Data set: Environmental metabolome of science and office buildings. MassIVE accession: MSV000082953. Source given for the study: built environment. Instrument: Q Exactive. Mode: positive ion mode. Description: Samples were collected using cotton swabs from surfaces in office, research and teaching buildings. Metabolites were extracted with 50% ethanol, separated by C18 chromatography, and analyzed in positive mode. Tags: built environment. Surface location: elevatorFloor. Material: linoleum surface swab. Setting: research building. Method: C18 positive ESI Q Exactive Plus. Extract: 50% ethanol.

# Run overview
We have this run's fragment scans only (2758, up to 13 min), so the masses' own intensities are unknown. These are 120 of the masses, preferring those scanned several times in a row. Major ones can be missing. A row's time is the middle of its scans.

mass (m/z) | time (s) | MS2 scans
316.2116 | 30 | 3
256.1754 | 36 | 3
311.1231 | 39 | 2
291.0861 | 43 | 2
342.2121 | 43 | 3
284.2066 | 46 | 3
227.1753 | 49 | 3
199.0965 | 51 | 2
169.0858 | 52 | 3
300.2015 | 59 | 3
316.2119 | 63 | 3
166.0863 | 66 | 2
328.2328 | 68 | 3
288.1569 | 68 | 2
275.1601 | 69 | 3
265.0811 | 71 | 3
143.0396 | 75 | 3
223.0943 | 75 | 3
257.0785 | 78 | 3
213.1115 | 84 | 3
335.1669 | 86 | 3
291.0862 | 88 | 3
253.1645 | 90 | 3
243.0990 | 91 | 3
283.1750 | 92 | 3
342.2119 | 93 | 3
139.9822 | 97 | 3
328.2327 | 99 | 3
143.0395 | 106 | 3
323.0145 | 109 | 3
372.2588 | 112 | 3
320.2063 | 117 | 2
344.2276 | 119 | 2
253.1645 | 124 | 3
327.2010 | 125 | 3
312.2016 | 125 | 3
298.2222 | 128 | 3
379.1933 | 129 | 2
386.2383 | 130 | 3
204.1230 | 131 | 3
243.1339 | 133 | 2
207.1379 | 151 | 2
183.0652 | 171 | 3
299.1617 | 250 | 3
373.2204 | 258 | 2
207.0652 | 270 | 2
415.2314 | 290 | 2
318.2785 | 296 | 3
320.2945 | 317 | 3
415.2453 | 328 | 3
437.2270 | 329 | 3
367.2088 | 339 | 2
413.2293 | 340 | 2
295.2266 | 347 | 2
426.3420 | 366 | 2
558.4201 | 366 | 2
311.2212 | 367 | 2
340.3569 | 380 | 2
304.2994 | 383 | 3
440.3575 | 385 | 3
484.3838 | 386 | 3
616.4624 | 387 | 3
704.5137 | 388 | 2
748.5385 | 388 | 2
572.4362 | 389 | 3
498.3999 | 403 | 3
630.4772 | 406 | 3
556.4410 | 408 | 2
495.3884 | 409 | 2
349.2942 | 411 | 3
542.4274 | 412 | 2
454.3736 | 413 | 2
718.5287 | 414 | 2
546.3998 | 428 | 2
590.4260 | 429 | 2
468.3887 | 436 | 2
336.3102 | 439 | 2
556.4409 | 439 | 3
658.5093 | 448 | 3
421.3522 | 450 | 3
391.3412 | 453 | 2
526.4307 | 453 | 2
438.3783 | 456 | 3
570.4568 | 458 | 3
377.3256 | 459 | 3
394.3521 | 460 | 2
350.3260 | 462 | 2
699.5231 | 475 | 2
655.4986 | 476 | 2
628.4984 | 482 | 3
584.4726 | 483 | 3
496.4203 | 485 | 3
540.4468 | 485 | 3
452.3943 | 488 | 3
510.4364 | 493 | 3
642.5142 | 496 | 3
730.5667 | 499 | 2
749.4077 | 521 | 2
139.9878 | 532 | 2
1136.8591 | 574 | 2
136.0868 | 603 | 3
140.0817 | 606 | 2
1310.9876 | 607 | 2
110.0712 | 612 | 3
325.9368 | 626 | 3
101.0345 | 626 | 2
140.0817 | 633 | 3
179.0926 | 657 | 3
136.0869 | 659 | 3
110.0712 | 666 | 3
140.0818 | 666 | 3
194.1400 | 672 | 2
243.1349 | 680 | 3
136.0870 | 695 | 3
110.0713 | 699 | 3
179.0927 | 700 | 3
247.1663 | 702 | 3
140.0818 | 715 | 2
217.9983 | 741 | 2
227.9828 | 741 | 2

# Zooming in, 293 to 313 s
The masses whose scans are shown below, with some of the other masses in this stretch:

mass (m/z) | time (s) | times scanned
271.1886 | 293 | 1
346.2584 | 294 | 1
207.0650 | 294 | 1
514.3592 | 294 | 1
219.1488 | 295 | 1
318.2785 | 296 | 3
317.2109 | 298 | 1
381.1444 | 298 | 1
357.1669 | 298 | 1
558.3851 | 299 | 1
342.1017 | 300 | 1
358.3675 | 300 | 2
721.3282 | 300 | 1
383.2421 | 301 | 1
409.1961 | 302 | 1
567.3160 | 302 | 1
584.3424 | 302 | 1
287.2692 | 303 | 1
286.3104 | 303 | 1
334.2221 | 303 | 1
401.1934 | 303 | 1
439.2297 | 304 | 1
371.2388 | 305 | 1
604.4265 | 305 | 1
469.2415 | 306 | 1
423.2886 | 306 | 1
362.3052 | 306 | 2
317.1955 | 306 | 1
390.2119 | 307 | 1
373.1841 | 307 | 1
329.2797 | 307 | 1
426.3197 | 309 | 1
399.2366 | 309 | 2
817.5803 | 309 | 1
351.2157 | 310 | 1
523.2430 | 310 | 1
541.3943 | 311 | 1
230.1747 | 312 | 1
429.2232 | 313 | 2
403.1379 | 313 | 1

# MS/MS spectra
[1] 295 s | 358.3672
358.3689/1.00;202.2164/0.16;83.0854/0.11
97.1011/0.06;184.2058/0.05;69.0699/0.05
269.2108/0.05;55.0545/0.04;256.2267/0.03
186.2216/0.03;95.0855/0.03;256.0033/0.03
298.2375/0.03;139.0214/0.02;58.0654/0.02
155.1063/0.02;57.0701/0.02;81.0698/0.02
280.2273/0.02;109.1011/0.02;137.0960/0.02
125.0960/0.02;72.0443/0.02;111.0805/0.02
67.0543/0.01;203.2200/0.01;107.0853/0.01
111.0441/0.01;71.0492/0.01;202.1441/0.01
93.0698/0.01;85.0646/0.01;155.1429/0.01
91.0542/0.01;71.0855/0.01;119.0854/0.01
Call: Ion formula probably C22H48NO2+. A better scan would help confirm this. (p = 0.71).
Peak assignments: m/z 55.0545 C4H7+; m/z 57.0701 C4H9+; m/z 58.0654 C3H8N+; m/z 67.0543 C5H7+; m/z 69.0699 C5H9+; m/z 71.0492 C4H7O+; m/z 71.0855 C5H11+; m/z 72.0443 C3H6NO+; m/z 81.0698 C6H9+; m/z 83.0854 C6H11+; m/z 85.0646 C5H9O+; m/z 93.0698 C7H9+; m/z 95.0855 C7H11+; m/z 97.1011 C7H13+; m/z 107.0853 C8H11+; m/z 109.1011 C8H13+; m/z 111.0805 C7H11O+; m/z 125.0960 C8H13O+; m/z 155.1429 C10H19O+; m/z 184.2058 C12H26N+; m/z 186.2216 C12H28N+; m/z 202.2164 C12H28NO+; m/z 358.3689 C22H48NO2+ (precursor)

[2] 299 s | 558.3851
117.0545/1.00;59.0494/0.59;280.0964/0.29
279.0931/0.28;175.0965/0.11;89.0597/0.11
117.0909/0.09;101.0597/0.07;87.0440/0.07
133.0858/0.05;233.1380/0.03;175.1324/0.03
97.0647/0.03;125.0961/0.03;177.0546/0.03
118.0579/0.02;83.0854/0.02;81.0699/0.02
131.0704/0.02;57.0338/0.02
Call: Ion formula probably C26H56NO11+. (p = 0.51).
Peak assignments: m/z 59.0494 C3H7O+; m/z 87.0440 C4H7O2+; m/z 89.0597 C4H9O2+; m/z 101.0597 C5H9O2+; m/z 117.0545 C5H9O3+; m/z 117.0909 C6H13O2+; m/z 175.0965 C8H15O4+

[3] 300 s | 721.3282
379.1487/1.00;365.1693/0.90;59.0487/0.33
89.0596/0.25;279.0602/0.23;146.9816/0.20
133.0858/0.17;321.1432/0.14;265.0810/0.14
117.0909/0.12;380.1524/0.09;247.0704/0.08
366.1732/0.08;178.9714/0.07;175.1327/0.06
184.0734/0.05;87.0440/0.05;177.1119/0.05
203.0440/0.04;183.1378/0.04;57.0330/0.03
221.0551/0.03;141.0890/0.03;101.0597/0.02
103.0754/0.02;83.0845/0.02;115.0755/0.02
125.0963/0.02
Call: Fragments with one fitting formula: 117.0909 C6H13O2+, 89.0596 C4H9O2+, 87.0440 C4H7O2+, 59.0487 C3H7O+. Possible markers: 89.0596 (polyethylene glycol unit).

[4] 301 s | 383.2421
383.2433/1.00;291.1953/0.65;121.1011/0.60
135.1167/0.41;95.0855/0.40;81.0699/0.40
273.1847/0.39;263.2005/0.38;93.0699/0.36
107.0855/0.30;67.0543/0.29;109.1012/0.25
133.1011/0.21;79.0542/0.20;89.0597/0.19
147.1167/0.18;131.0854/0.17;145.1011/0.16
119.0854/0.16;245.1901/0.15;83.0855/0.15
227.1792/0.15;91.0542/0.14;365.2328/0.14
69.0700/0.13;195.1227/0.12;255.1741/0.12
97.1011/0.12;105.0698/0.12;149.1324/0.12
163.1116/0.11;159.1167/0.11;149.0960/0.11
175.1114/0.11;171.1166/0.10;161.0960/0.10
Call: Ion formula probably C21H35O6+. (p = 0.74).
Peak assignments: m/z 67.0543 C5H7+; m/z 69.0700 C5H9+; m/z 79.0542 C6H7+; m/z 81.0699 C6H9+; m/z 83.0855 C6H11+; m/z 91.0542 C7H7+; m/z 93.0699 C7H9+; m/z 95.0855 C7H11+; m/z 97.1011 C7H13+; m/z 105.0698 C8H9+; m/z 107.0855 C8H11+; m/z 109.1012 C8H13+; m/z 119.0854 C9H11+; m/z 121.1011 C9H13+; m/z 131.0854 C10H11+; m/z 135.1167 C10H15+; m/z 145.1011 C11H13+; m/z 147.1167 C11H15+; m/z 149.0960 C10H13O+; m/z 149.1324 C11H17+; m/z 159.1167 C12H15+; m/z 161.0960 C11H13O+; m/z 163.1116 C11H15O+; m/z 171.1166 C13H15+; m/z 175.1114 C12H15O+; m/z 195.1227 C8H19O5+; m/z 245.1901 C17H25O+; m/z 255.1741 C18H23O+; m/z 263.2005 C17H27O2+; m/z 273.1847 C18H25O2+; m/z 291.1953 C18H27O3+ loss of C3H8O3; m/z 365.2328 C21H33O5+ loss of H2O; m/z 383.2433 C21H35O6+ (precursor)

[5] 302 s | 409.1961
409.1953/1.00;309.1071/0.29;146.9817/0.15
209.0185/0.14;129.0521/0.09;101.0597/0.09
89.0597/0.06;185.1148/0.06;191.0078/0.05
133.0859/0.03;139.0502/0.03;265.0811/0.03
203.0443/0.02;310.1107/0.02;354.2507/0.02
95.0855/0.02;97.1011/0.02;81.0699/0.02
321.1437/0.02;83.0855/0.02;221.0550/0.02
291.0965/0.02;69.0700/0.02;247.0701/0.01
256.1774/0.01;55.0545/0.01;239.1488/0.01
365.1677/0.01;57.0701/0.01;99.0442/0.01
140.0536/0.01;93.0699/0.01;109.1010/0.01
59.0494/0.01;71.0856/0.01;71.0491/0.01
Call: Ion C16H35NaO8P+, likely [M+Na]+ of C16H35O8P; structure open. (p = 0.92). Likely class: Organic phosphoric acids and derivatives.
Candidates for C16H35O8P [M+Na]+, with the chance of each: CCCCOCCOP(=O)(OCCOCCO)OCCOCCCC (in silico), p=0.14; bis[2-(2-butoxyethoxy)ethyl] hydrogen phosphate, CCCCOCCOCCOP(=O)(O)OCCOCCOCCCC, p=0.03; not listed, p=0.83
Peak assignments: m/z 55.0545 C4H7+; m/z 57.0701 C4H9+; m/z 69.0700 C5H9+; m/z 81.0699 C6H9+; m/z 83.0855 C6H11+; m/z 89.0597 C4H9O2+; m/z 95.0855 C7H11+; m/z 97.1011 C7H13+; m/z 99.0442 C5H7O2+; m/z 101.0597 C5H9O2+; m/z 129.0521 C4H10NaO3+; m/z 146.9817 C2H5NaO4P+; m/z 185.1148 C8H18NaO3+; m/z 191.0078 C4H9NaO5P+; m/z 203.0443 C6H13NaO4P+; m/z 209.0185 C4H11NaO6P+; m/z 221.0550 C6H15NaO5P+; m/z 247.0701 C8H17NaO5P+; m/z 265.0811 C8H19NaO6P+; m/z 291.0965 C10H21NaO6P+; m/z 309.1071 C10H23NaO7P+; m/z 321.1437 C12H27NaO6P+ loss of C4H8O2; m/z 409.1953 C16H35NaO8P+ (precursor)

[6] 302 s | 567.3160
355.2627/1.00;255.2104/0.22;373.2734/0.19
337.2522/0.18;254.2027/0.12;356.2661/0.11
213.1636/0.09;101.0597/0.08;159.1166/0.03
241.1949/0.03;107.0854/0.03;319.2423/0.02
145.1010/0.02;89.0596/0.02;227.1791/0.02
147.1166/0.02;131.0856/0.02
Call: Composition C30H47O10+; not identified further. (p = 1.00). Likely class: Steroids and steroid derivatives.
Peak assignments: m/z 101.0597 C5H9O2+; m/z 213.1636 C16H21+; m/z 254.2027 C19H26+•; m/z 255.2104 C19H27+; m/z 337.2522 C24H33O+; m/z 355.2627 C24H35O2+; m/z 373.2734 C24H37O3+

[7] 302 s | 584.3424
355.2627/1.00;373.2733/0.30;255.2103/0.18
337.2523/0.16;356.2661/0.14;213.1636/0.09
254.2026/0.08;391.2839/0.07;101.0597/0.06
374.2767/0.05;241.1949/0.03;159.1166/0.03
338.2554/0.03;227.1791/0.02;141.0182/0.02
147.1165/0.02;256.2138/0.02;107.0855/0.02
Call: Ion C30H50NO10+, likely [M+NH4]+ of C30H46O10; structure open. (p = 0.75). Likely class: Steroids and steroid derivatives.
Peak assignments: m/z 101.0597 C5H9O2+; m/z 213.1636 C16H21+; m/z 255.2103 C19H27+; m/z 355.2627 C24H35O2+; m/z 373.2733 C24H37O3+; m/z 391.2839 C24H39O4+

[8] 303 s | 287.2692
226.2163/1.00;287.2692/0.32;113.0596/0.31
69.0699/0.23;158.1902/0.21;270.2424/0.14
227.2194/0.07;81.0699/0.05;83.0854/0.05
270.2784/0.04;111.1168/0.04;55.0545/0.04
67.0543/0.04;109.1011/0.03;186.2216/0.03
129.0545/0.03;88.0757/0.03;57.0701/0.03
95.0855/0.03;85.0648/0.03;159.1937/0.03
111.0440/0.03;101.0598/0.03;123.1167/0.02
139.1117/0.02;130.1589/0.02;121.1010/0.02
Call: Ion C16H35N2O2+, likely [M+H]+ of C16H34N2O2; structure open. (p = 0.75).
Peak assignments: m/z 55.0545 C4H7+; m/z 69.0699 C5H9+; m/z 81.0699 C6H9+; m/z 83.0854 C6H11+; m/z 111.1168 C8H15+; m/z 113.0596 C6H9O2+; m/z 158.1902 C10H24N+; m/z 226.2163 C14H28NO+ loss of C2H7NO; m/z 270.2424 C16H32NO2+ loss of NH3; m/z 287.2692 C16H35N2O2+ (precursor)

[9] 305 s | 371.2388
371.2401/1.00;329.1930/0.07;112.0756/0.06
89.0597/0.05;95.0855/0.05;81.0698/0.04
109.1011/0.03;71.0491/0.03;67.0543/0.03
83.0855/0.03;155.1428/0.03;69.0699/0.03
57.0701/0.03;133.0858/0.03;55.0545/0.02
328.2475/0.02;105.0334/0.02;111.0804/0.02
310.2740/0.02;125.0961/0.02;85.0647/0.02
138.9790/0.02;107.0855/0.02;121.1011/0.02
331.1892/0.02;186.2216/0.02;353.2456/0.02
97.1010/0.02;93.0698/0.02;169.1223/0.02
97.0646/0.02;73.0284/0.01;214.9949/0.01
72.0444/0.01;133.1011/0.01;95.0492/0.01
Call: Ion formula probably C18H36NaO6+. Another ion of the same compound would help confirm this. (p = 0.60).
Peak assignments: m/z 55.0545 C4H7+; m/z 57.0701 C4H9+; m/z 67.0543 C5H7+; m/z 69.0699 C5H9+; m/z 71.0491 C4H7O+; m/z 73.0284 C3H5O2+; m/z 81.0698 C6H9+; m/z 83.0855 C6H11+; m/z 85.0647 C5H9O+; m/z 89.0597 C4H9O2+; m/z 93.0698 C7H9+; m/z 95.0492 C6H7O+; m/z 95.0855 C7H11+; m/z 97.0646 C6H9O+; m/z 97.1010 C7H13+; m/z 105.0334 C7H5O+; m/z 107.0855 C8H11+; m/z 109.1011 C8H13+; m/z 111.0804 C7H11O+; m/z 121.1011 C9H13+; m/z 125.0961 C8H13O+; m/z 155.1428 C10H19O+; m/z 169.1223 C10H17O2+; m/z 329.1930 C15H30NaO6+ loss of C3H6; m/z 371.2401 C18H36NaO6+ (precursor)

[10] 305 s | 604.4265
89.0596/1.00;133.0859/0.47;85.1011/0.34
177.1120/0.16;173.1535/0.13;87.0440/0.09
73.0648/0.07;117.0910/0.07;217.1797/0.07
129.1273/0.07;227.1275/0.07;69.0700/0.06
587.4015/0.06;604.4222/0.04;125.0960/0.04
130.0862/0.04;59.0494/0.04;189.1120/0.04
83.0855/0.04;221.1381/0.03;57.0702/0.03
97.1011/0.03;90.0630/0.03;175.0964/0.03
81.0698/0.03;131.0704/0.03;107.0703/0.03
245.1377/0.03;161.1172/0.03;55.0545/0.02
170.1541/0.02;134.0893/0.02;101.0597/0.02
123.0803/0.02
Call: Ion C28H62NO12+, likely [M+NH4]+ of C28H58O12; structure open. (p = 0.97). Likely class: Organooxygen compounds.
Candidates for C28H58O12 [M+NH4]+, with the chance of each: CCCCCCOCCOCCOCCOCCOCCOCCOCCOCCOCCOCCOCCO, p=0.49; CCC(C)CCOCCOCCOCCOCCOCCOCCOCCOCCOCCOCCOCCO (in silico), p=0.04; not listed, p=0.47
Peak assignments: m/z 59.0494 C3H7O+; m/z 69.0700 C5H9+; m/z 73.0648 C4H9O+; m/z 85.1011 C6H13+; m/z 87.0440 C4H7O2+; m/z 89.0596 C4H9O2+; m/z 117.0910 C6H13O2+; m/z 125.0960 C8H13O+; m/z 129.1273 C8H17O+; m/z 173.1535 C10H21O2+; m/z 177.1120 C8H17O4+; m/z 217.1797 C12H25O3+; m/z 227.1275 C12H19O4+; m/z 587.4015 C28H59O12+ loss of NH3; m/z 604.4222 C28H62NO12+ (precursor)

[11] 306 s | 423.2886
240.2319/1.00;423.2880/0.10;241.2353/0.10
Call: [M+H]+ of C20H42N2O5S; probably CCCCCCCCCCCC(=O)NCCC[N+](C)(C)CC(O)CS(=O)(=O)[O-] or a near isomer. (p = 0.77).
Peak assignments: m/z 240.2319 C15H30NO+; m/z 423.2880 C20H43N2O5S+ (precursor)

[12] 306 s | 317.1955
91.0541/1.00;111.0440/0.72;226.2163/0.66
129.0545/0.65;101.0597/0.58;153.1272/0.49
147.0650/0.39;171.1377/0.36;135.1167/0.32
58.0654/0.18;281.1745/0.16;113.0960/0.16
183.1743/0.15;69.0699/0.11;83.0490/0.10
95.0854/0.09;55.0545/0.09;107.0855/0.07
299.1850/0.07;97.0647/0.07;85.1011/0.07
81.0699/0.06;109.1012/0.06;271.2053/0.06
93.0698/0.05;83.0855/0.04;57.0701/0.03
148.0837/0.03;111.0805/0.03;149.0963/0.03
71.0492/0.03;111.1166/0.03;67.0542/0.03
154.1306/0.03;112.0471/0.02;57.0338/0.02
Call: Ion C16H29O6+, likely [M+H]+ of C16H28O6; structure open. (p = 0.94).
Peak assignments: m/z 55.0545 C4H7+; m/z 69.0699 C5H9+; m/z 81.0699 C6H9+; m/z 83.0490 C5H7O+; m/z 83.0855 C6H11+; m/z 85.1011 C6H13+; m/z 91.0541 C7H7+; m/z 93.0698 C7H9+; m/z 95.0854 C7H11+; m/z 97.0647 C6H9O+; m/z 101.0597 C5H9O2+; m/z 107.0855 C8H11+; m/z 109.1012 C8H13+; m/z 111.0440 C6H7O2+; m/z 113.0960 C7H13O+; m/z 129.0545 C6H9O3+; m/z 135.1167 C10H15+; m/z 147.0650 C6H11O4+; m/z 153.1272 C10H17O+; m/z 171.1377 C10H19O2+; m/z 183.1743 C12H23O+; m/z 281.1745 C16H25O4+ loss of 2 H2O; m/z 299.1850 C16H27O5+ loss of H2O

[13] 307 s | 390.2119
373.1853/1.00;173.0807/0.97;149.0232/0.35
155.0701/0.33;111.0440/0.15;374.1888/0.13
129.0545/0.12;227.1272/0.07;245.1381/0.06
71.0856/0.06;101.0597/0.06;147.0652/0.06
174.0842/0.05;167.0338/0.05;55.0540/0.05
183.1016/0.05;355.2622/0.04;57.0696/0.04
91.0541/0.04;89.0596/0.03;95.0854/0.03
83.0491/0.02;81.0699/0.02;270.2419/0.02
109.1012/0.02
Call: Ion C18H32NO8+, likely [M+NH4]+ of C18H28O8; structure open. (p = 0.94).
Peak assignments: m/z 55.0540 C4H7+; m/z 57.0696 C4H9+; m/z 71.0856 C5H11+; m/z 91.0541 C7H7+; m/z 101.0597 C5H9O2+; m/z 111.0440 C6H7O2+; m/z 129.0545 C6H9O3+; m/z 147.0652 C6H11O4+; m/z 149.0232 C8H5O3+; m/z 155.0701 C8H11O3+; m/z 167.0338 C8H7O4+; m/z 173.0807 C8H13O4+; m/z 183.1016 C10H15O3+; m/z 227.1272 C12H19O4+; m/z 245.1381 C12H21O5+; m/z 373.1853 C18H29O8+ loss of NH3

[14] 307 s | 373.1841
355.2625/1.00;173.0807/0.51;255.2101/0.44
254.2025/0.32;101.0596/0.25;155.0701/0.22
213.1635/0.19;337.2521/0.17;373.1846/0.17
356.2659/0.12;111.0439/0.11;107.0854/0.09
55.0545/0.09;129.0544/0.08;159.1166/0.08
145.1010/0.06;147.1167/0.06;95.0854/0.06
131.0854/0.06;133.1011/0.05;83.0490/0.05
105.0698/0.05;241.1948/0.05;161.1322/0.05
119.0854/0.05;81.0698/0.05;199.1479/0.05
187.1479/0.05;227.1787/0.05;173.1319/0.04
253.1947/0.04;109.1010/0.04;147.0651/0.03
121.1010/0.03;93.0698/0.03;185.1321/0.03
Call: Elutes with scan 13, and the two masses fit one molecule, C18H28O8, as [M+NH4]+ there and [M+H]+ here. So this ion is probably C18H29O8+.

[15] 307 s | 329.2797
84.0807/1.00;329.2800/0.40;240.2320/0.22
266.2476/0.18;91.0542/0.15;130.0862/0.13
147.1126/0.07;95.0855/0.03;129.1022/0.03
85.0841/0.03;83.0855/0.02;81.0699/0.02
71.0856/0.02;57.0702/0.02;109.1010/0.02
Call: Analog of FA 14:1 amide of lysine; mass difference -26.0157, -C2H2. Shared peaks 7, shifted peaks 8. So [M+H]+ of C18H36N2O3. Suggests C2H2 fewer. The scaffold is a hypothesis.
Peak assignments: m/z 57.0702 C4H9+; m/z 71.0856 C5H11+; m/z 81.0699 C6H9+; m/z 83.0855 C6H11+; m/z 84.0807 C5H10N+; m/z 95.0855 C7H11+; m/z 109.1010 C8H13+; m/z 129.1022 C6H13N2O+; m/z 130.0862 C6H12NO2+; m/z 147.1126 C6H15N2O2+; m/z 266.2476 C17H32NO+ loss of CH5NO2; m/z 329.2800 C18H37N2O3+ (precursor)

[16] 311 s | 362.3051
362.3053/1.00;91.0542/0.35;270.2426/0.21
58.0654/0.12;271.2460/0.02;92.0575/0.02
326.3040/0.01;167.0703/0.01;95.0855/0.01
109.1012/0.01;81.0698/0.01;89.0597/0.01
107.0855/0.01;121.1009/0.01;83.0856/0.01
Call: [M]+ of C23H40NO2; a weak lead is C[N+](C)(CCCCCCCCCCCCCC(=O)O)Cc1ccccc1 or something close to it. (p = 0.63).
Peak assignments: m/z 58.0654 C3H8N+; m/z 91.0542 C7H7+; m/z 270.2426 C16H32NO2+ loss of C7H8; m/z 362.3053 C23H40NO2+ (precursor)

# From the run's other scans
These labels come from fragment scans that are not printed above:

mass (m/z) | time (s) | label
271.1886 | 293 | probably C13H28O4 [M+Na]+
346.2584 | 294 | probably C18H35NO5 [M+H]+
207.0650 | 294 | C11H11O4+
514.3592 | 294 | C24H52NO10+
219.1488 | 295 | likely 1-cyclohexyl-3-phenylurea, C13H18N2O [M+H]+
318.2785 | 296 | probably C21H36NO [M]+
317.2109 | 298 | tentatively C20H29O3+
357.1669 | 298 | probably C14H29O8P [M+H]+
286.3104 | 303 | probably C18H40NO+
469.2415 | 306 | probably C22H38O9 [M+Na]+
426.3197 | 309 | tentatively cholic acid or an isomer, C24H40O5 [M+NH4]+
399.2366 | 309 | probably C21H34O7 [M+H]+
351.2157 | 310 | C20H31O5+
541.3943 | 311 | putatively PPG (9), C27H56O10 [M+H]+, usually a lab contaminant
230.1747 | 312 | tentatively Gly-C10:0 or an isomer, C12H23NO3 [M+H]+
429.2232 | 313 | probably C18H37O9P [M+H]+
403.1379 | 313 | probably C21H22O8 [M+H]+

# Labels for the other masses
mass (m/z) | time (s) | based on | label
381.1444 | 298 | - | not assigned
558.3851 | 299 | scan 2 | tentatively C26H56NO11+
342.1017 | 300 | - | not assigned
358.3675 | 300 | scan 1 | tentatively C22H48NO2+
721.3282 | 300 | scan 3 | not assigned
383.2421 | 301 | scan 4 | tentatively C21H35O6+
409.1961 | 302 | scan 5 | probably C16H35O8P [M+Na]+
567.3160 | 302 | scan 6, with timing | probably [M+H]+ of the molecule that gives 584.3424 (C30H46O10)
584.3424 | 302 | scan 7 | probably C30H46O10 [M+NH4]+
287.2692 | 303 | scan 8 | probably C16H34N2O2 [M+H]+
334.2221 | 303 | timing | probably [M+NH4]+ of the molecule that gives 317.1955 (C16H28O6)
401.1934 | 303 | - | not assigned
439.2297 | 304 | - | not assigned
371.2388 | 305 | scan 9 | tentatively C18H36NaO6+
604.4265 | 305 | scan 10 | probably C28H58O12 [M+NH4]+
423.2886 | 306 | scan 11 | likely CCCCCCCCCCCC(=O)NCCC[N+](C)(C)CC(O)CS(=O)(=O)[O-] or an isomer, C20H42N2O5S [M+H]+, usually a lab contaminant
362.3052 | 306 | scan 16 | tentatively C[N+](C)(CCCCCCCCCCCCCC(=O)O)Cc1ccccc1 or an isomer, C23H40NO2 [M]+
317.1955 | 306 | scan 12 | probably C16H28O6 [M+H]+
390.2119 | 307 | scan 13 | probably C18H28O8 [M+NH4]+
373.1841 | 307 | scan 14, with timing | probably [M+H]+ of the molecule that gives 390.2119 (C18H28O8)
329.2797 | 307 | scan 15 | probably C18H36N2O3 [M+H]+
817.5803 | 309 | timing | probably [2M+H]+ of the molecule that gives 426.3197 (tentatively cholic acid or an isomer)
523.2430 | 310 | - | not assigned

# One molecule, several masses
- At 302 s, 2 masses probably come from one molecule, C30H46O10: 584.3424 [M+NH4]+ and 567.3160 [M+H]+.
- At 306 s, 2 masses probably come from one molecule, C16H28O6: 317.1955 [M+H]+ and 334.2221 [M+NH4]+.
- At 307 s, 2 masses probably come from one molecule, C18H28O8: 390.2119 [M+NH4]+ and 373.1841 [M+H]+.
- At 309 s, 2 masses probably come from one molecule, tentatively cholic acid or an isomer (C24H40O5): 426.3197 [M+NH4]+ and 817.5803 [2M+H]+.